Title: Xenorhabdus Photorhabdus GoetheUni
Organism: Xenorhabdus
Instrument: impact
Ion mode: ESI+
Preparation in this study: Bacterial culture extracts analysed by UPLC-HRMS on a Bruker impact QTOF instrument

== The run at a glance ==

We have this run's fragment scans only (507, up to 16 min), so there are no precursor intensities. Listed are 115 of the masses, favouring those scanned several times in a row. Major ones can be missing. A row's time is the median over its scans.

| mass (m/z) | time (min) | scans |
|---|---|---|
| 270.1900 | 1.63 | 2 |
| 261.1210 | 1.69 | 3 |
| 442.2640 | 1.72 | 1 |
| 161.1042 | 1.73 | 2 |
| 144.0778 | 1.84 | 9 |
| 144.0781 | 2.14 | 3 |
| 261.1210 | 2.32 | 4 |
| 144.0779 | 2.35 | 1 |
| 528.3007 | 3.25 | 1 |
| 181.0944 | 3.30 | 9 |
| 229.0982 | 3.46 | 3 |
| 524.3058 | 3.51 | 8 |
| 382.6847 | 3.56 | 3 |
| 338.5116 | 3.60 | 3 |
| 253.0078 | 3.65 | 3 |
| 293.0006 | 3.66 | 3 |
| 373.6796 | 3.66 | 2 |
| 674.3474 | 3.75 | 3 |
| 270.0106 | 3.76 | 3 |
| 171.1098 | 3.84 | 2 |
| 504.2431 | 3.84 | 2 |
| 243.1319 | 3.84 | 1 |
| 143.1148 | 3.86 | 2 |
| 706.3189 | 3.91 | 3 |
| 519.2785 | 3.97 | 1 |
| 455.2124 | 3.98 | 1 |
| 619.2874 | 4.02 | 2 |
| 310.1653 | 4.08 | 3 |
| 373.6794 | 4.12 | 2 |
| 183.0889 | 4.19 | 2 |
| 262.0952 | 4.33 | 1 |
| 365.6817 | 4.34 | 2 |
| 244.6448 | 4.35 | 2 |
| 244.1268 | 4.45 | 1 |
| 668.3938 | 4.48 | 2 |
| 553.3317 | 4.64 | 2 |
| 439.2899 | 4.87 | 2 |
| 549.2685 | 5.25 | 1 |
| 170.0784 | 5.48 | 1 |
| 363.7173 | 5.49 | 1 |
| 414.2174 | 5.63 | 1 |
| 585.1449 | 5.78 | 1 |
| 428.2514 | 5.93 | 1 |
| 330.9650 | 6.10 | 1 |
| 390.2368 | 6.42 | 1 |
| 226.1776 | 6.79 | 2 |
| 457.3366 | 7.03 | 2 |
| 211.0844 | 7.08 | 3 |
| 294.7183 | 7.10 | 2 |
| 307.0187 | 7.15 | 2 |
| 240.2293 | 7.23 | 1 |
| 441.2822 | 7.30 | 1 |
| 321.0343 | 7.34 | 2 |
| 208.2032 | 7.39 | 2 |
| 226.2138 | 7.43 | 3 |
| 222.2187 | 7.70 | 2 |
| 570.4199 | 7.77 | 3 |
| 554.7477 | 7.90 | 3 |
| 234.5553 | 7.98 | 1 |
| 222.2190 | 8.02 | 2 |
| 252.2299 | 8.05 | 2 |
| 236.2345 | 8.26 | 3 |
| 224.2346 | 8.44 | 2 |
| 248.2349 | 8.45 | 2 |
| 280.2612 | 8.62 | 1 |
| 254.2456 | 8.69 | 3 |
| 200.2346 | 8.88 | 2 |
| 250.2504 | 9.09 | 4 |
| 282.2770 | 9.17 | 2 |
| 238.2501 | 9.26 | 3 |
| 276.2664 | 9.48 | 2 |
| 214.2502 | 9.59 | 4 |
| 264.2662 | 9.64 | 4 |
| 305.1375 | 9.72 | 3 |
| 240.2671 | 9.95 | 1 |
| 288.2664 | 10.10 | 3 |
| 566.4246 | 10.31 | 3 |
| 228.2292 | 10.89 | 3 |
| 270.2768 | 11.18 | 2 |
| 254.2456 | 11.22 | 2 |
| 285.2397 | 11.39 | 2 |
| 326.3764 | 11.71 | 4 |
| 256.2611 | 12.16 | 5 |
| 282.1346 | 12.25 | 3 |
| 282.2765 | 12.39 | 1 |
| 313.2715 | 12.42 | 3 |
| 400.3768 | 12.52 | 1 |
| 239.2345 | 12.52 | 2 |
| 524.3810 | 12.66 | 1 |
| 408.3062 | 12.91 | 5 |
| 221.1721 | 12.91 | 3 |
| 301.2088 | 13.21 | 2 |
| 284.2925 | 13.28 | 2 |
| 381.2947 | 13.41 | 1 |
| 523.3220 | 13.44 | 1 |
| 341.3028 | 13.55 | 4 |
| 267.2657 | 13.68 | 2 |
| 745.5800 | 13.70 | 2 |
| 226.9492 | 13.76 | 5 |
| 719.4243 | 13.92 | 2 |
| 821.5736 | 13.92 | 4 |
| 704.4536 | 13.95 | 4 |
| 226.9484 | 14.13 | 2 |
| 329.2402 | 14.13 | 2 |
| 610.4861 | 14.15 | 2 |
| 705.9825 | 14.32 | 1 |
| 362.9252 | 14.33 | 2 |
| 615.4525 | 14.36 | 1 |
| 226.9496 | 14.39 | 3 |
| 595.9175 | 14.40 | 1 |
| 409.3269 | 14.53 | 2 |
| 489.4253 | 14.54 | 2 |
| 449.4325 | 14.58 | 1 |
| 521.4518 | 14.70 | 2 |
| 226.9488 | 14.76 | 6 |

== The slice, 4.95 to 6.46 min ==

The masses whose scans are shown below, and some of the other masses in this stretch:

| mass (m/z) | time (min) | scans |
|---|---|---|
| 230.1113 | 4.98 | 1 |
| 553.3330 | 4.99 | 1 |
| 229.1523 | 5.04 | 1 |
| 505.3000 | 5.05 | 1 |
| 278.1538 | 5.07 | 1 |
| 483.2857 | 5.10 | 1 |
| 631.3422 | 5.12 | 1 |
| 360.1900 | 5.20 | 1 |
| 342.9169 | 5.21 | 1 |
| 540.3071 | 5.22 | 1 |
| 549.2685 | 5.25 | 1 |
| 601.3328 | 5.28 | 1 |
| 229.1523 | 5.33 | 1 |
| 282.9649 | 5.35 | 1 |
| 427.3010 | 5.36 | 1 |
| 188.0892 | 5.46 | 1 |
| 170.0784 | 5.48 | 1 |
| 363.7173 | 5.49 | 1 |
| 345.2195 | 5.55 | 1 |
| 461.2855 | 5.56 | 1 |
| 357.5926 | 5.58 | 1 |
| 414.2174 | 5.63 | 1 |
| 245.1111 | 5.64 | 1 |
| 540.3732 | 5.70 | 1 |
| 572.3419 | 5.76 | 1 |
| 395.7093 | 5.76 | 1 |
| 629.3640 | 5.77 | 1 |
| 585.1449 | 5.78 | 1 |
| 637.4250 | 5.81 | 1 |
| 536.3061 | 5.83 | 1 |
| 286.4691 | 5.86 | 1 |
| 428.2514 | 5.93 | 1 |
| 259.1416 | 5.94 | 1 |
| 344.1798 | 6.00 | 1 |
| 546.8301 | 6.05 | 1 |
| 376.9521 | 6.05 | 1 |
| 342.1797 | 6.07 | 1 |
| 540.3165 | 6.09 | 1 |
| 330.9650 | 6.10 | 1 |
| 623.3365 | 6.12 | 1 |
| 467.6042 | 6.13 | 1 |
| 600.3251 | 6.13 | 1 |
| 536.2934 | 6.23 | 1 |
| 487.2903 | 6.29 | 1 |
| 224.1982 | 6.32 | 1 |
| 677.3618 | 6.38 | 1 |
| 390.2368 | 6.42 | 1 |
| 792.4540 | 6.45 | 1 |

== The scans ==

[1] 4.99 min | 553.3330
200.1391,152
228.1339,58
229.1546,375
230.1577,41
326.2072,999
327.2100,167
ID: Tentatively CCC(C)C(NC(=O)C(N)CC(N)=O)C(=O)N1CCCC1C(=O)N1CCCC1C(=O)NC(CC(C)C)C(=O)O or a related isomer (C26H44N6O7, [M+H]+). Class: Polypeptides. This scan alone may not settle the call.

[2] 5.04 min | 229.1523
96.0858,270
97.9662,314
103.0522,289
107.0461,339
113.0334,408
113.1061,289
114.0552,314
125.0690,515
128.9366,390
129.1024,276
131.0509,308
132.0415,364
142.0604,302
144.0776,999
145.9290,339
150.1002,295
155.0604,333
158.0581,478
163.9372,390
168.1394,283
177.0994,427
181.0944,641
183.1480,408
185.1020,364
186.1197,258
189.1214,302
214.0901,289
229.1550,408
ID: Best ion formula, uncertain: C11H21N2O3+. May be an in-source fragment.

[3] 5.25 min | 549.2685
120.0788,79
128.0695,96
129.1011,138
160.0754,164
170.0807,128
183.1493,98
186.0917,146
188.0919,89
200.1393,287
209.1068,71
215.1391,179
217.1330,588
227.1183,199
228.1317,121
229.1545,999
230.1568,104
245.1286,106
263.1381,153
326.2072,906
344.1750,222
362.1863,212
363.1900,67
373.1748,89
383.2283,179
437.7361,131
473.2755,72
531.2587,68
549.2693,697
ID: Ranked ion formulas (unconfirmed): C33H38N2NaO4+, score 0.47.

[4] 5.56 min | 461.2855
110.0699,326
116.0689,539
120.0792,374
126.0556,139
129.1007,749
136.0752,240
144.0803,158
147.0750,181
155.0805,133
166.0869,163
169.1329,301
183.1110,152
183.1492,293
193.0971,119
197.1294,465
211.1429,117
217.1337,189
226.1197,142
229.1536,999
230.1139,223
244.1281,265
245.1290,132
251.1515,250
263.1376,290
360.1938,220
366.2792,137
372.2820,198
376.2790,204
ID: Small ions: 126.0556 C6H8NO2+, 116.0689 C5H10NO2+.

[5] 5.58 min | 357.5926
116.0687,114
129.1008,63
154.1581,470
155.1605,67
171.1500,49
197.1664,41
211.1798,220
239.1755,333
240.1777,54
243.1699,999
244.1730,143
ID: Small ions: 154.1581 C10H20N+, 116.0687 C5H10NO2+.

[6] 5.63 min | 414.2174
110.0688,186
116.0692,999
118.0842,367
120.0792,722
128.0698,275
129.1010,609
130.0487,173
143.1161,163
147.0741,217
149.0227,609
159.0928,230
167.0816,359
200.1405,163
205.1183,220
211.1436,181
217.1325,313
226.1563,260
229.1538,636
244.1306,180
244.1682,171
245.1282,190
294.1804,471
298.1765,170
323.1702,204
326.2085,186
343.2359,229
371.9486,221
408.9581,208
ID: Ranked ion formulas (unconfirmed): C23H32N3O2S+, score 0.10. Small ions: 118.0842 C5H12NO2+, 116.0692 C5H10NO2+.

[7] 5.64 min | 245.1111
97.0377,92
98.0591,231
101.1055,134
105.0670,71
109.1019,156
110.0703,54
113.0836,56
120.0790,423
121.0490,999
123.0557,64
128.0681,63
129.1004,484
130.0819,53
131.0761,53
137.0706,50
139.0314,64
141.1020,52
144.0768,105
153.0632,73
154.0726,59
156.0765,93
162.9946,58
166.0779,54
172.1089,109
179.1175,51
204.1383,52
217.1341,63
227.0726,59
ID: Ranked ion formulas (unconfirmed): C10H17N2O5+, score 0.22. Small ions: 101.1055 C5H13N2+.

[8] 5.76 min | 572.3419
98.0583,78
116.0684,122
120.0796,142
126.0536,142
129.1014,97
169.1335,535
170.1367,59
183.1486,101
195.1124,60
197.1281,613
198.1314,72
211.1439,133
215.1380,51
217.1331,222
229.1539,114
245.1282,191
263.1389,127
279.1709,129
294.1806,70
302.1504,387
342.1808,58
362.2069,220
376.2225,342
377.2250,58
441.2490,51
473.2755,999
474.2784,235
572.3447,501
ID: Assigned ions: 473.2755 C25H37N4O5+, 197.1281 C10H17N2O2+, 169.1335 C9H17N2O+. Tentatively CC(C)CC(NC(=O)C(Cc1ccccc1)NC(=O)C1CCCN1C(=O)C1CCCN1C(=O)C(N)C(C)C)C(=O)O or a related isomer (C30H45N5O6, [M+H]+). Class: Polypeptides.

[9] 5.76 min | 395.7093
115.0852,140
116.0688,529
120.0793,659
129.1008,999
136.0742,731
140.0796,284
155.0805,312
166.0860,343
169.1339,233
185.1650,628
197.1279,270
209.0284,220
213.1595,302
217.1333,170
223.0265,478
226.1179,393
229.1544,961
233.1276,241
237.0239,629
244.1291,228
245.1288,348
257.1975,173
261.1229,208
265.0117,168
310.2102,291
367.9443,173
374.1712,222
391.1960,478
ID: Small ions: 169.1339 C9H17N2O+, 116.0688 C5H10NO2+, 115.0852 C5H11N2O+.

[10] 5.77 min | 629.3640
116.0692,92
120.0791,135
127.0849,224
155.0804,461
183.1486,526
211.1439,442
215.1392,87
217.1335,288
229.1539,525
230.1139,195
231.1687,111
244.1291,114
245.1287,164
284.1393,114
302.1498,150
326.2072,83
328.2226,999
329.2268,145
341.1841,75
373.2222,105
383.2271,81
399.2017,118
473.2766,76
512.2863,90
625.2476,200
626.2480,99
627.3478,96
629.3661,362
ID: Tentatively CCC(C)C(NC(=O)C1CCCN1C(=O)C(Cc1ccccc1)NC(=O)C1CCCN1C(=O)CN)C(=O)NC(C(=O)O)C(C)C or a related isomer (C32H48N6O7, [M+H]+). Class: Polypeptides.
Structure candidates for C32H48N6O7 [M+H]+, most likely first: CCC(C)C(NC(=O)C1CCCN1C(=O)C(Cc1ccccc1)NC(=O)C1CCCN1C(=O)CN)C(=O)NC(C(=O)O)C(C)C (33%); CC(C)CC(NC(=O)C1CCCN1C(=O)C(Cc1ccccc1)NC(=O)C1CCCN1C(=O)CN)C(=O)NC(C(=O)O)C(C)C (in silico) (4%); other (63%)

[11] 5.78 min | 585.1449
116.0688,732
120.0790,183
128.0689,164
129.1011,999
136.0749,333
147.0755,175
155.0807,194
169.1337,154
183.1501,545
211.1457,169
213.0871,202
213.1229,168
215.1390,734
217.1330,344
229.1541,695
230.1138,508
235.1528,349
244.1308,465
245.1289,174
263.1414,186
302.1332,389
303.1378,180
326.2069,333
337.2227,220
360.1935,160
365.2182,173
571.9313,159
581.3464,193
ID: Ranked ion formulas (unconfirmed): C18H29N6O14S+, score 0.11. Small ions: 169.1337 C9H17N2O+, 116.0688 C5H10NO2+.

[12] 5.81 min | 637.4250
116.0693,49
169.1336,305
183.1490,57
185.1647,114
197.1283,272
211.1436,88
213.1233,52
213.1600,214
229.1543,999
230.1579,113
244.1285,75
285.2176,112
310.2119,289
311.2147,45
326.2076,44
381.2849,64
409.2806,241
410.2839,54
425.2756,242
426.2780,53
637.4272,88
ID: Likely formula C32H56N6O7 ([M+H]+, ion C32H57N6O7+).

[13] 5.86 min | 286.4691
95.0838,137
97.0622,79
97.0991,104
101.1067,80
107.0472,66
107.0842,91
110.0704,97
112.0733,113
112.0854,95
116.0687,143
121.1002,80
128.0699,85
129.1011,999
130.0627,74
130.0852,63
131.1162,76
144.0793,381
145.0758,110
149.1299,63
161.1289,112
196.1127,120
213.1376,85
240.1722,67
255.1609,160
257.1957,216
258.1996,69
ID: Not annotated.

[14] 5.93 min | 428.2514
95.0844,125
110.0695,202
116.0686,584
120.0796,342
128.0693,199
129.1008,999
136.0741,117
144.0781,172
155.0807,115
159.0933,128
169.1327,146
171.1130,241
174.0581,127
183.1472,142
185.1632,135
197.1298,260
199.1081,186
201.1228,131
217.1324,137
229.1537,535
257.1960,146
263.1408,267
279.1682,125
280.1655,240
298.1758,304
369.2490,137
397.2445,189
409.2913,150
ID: Best ion formula, uncertain: C19H34N5O6+. This spectrum alone may not be enough to confirm it.

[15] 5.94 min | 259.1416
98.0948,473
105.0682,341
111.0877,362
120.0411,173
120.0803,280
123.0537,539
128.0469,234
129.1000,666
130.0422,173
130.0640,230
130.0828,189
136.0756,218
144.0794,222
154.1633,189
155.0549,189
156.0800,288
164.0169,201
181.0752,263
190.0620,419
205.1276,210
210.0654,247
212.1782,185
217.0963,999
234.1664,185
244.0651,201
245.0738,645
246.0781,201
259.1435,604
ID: Likely lumizinone A, CC(C)Cc1ncc(Cc2ccc(O)cc2)[nH]c1=O (C15H18N2O2, [M+H]+). This scan alone may not settle the call.
Structure candidates for C15H18N2O2 [M+H]+, most likely first: lumizinone A, CC(C)Cc1ncc(Cc2ccc(O)cc2)[nH]c1=O (75%); other (25%)

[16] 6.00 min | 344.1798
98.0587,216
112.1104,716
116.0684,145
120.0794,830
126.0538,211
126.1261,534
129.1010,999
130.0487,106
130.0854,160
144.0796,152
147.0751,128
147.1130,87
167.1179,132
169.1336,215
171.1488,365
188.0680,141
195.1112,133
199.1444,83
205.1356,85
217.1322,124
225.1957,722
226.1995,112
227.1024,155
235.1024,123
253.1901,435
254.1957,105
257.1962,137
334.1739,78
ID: Ranked ion formulas (unconfirmed): C15H26N3O6+, score 0.21. Small ions: 169.1336 C9H17N2O+, 167.1179 C9H15N2O+, 126.1261 C8H16N+, 116.0684 C5H10NO2+, 112.1104 C7H14N+.

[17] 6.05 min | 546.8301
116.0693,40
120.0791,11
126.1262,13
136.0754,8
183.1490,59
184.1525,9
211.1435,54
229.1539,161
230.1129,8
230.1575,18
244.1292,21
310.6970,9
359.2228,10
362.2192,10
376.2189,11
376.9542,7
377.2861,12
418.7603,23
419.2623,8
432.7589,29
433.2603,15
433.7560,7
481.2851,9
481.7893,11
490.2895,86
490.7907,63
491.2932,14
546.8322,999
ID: Small ions: 126.1262 C8H16N+, 116.0693 C5H10NO2+.

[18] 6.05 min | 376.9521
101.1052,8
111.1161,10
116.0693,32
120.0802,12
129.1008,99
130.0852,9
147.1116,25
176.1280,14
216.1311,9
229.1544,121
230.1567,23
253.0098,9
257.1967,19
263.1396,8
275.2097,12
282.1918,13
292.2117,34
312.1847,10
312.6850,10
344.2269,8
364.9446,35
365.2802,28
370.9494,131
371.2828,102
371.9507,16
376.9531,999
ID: Small ions: 120.0802 C8H10N+, 116.0693 C5H10NO2+, 111.1161 C8H15+, 101.1052 C5H13N2+.

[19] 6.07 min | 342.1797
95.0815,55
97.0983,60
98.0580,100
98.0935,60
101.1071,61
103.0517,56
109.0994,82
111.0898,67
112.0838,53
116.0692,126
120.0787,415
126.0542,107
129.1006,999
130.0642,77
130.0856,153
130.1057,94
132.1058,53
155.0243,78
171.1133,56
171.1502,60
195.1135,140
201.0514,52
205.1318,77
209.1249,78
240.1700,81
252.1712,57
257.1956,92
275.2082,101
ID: Ranked ion formulas (unconfirmed): C19H24N3O3+, score 0.53. The first would be C19H23N3O3 as [M+H]+. Small ions: 116.0692 C5H10NO2+, 101.1071 C5H13N2+.

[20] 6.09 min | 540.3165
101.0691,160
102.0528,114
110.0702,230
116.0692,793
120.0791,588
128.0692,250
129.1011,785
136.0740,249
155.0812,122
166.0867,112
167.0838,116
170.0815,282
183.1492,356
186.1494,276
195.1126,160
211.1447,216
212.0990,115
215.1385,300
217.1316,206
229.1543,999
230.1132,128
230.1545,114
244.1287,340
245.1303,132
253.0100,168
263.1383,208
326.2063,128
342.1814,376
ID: Small ions: 116.0692 C5H10NO2+, 102.0528 C4H8NO2+, 101.0691 C4H9N2O+.

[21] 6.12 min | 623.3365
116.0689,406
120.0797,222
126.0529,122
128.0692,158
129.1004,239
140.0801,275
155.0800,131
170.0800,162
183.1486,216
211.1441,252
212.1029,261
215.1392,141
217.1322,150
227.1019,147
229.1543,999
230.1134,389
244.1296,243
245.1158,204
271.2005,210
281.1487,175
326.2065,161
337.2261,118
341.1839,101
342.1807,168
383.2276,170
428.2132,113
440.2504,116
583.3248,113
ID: Likely formula C29H46N6O9 ([M+H]+, ion C29H47N6O9+). This scan alone may not settle the call.

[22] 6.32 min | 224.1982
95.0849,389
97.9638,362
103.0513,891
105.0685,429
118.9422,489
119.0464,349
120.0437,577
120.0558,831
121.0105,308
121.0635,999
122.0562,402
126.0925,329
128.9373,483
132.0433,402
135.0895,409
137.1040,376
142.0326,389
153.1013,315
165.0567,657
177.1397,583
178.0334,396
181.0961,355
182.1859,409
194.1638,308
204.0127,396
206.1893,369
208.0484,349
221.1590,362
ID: Neutral losses: C2H2O to 182.1859.

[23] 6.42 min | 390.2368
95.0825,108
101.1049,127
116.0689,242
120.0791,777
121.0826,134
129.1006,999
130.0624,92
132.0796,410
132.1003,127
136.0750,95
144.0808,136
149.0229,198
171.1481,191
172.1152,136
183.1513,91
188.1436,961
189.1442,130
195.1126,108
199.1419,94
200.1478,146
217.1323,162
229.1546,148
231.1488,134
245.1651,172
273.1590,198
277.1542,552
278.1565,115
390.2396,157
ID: Best ion formula, uncertain: C21H32N3O4+. This scan alone may not settle the call.

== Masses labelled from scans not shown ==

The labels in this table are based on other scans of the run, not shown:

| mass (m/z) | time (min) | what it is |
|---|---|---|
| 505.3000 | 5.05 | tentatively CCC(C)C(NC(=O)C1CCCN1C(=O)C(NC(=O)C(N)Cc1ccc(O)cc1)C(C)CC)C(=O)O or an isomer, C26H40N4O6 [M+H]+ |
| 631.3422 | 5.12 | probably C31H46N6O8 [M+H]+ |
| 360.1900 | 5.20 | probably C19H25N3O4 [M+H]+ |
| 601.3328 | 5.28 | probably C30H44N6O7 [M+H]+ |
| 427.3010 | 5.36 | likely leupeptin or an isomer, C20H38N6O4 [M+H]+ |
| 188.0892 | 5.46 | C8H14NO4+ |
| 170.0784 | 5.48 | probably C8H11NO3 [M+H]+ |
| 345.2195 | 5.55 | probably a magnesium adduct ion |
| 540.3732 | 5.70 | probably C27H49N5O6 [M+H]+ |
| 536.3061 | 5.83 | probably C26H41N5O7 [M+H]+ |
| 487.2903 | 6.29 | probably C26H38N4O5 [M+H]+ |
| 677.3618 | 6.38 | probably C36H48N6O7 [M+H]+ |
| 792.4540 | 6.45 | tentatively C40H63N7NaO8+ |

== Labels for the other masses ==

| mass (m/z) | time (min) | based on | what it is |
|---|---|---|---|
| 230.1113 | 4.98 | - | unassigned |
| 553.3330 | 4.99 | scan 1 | tentatively CCC(C)C(NC(=O)C(N)CC(N)=O)C(=O)N1CCCC1C(=O)N1CCCC1C(=O)NC(CC(C)C)C(=O)O or an isomer, C26H44N6O7 [M+H]+ |
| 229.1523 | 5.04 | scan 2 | tentatively C11H21N2O3+ |
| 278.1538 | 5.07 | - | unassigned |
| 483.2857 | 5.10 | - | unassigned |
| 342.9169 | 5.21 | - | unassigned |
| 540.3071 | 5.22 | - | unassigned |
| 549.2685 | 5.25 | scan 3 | unassigned |
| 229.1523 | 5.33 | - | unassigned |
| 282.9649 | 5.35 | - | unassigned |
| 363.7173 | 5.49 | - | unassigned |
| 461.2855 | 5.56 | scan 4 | unassigned |
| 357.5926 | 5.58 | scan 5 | unassigned |
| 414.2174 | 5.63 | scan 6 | unassigned |
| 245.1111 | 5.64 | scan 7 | unassigned |
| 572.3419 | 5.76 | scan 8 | tentatively CC(C)CC(NC(=O)C(Cc1ccccc1)NC(=O)C1CCCN1C(=O)C1CCCN1C(=O)C(N)C(C)C)C(=O)O or an isomer, C30H45N5O6 [M+H]+ |
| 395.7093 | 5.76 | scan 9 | unassigned |
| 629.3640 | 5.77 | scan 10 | tentatively CCC(C)C(NC(=O)C1CCCN1C(=O)C(Cc1ccccc1)NC(=O)C1CCCN1C(=O)CN)C(=O)NC(C(=O)O)C(C)C or an isomer, C32H48N6O7 [M+H]+ |
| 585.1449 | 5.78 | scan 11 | unassigned |
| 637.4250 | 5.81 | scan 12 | probably C32H56N6O7 [M+H]+ |
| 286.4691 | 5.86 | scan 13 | unassigned |
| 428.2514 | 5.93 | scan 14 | tentatively C19H34N5O6+ |
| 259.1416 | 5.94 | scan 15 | likely lumizinone A, C15H18N2O2 [M+H]+ |
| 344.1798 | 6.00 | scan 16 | unassigned |
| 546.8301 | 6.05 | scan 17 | unassigned |
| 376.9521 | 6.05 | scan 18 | unassigned |
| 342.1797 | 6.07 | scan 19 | unassigned |
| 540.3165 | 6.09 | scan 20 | unassigned |
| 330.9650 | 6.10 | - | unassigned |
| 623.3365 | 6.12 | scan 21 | probably C29H46N6O9 [M+H]+ |
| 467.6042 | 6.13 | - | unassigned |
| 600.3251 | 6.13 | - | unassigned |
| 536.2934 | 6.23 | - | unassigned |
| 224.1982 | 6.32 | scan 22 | unassigned |
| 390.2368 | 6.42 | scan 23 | tentatively C21H32N3O4+ |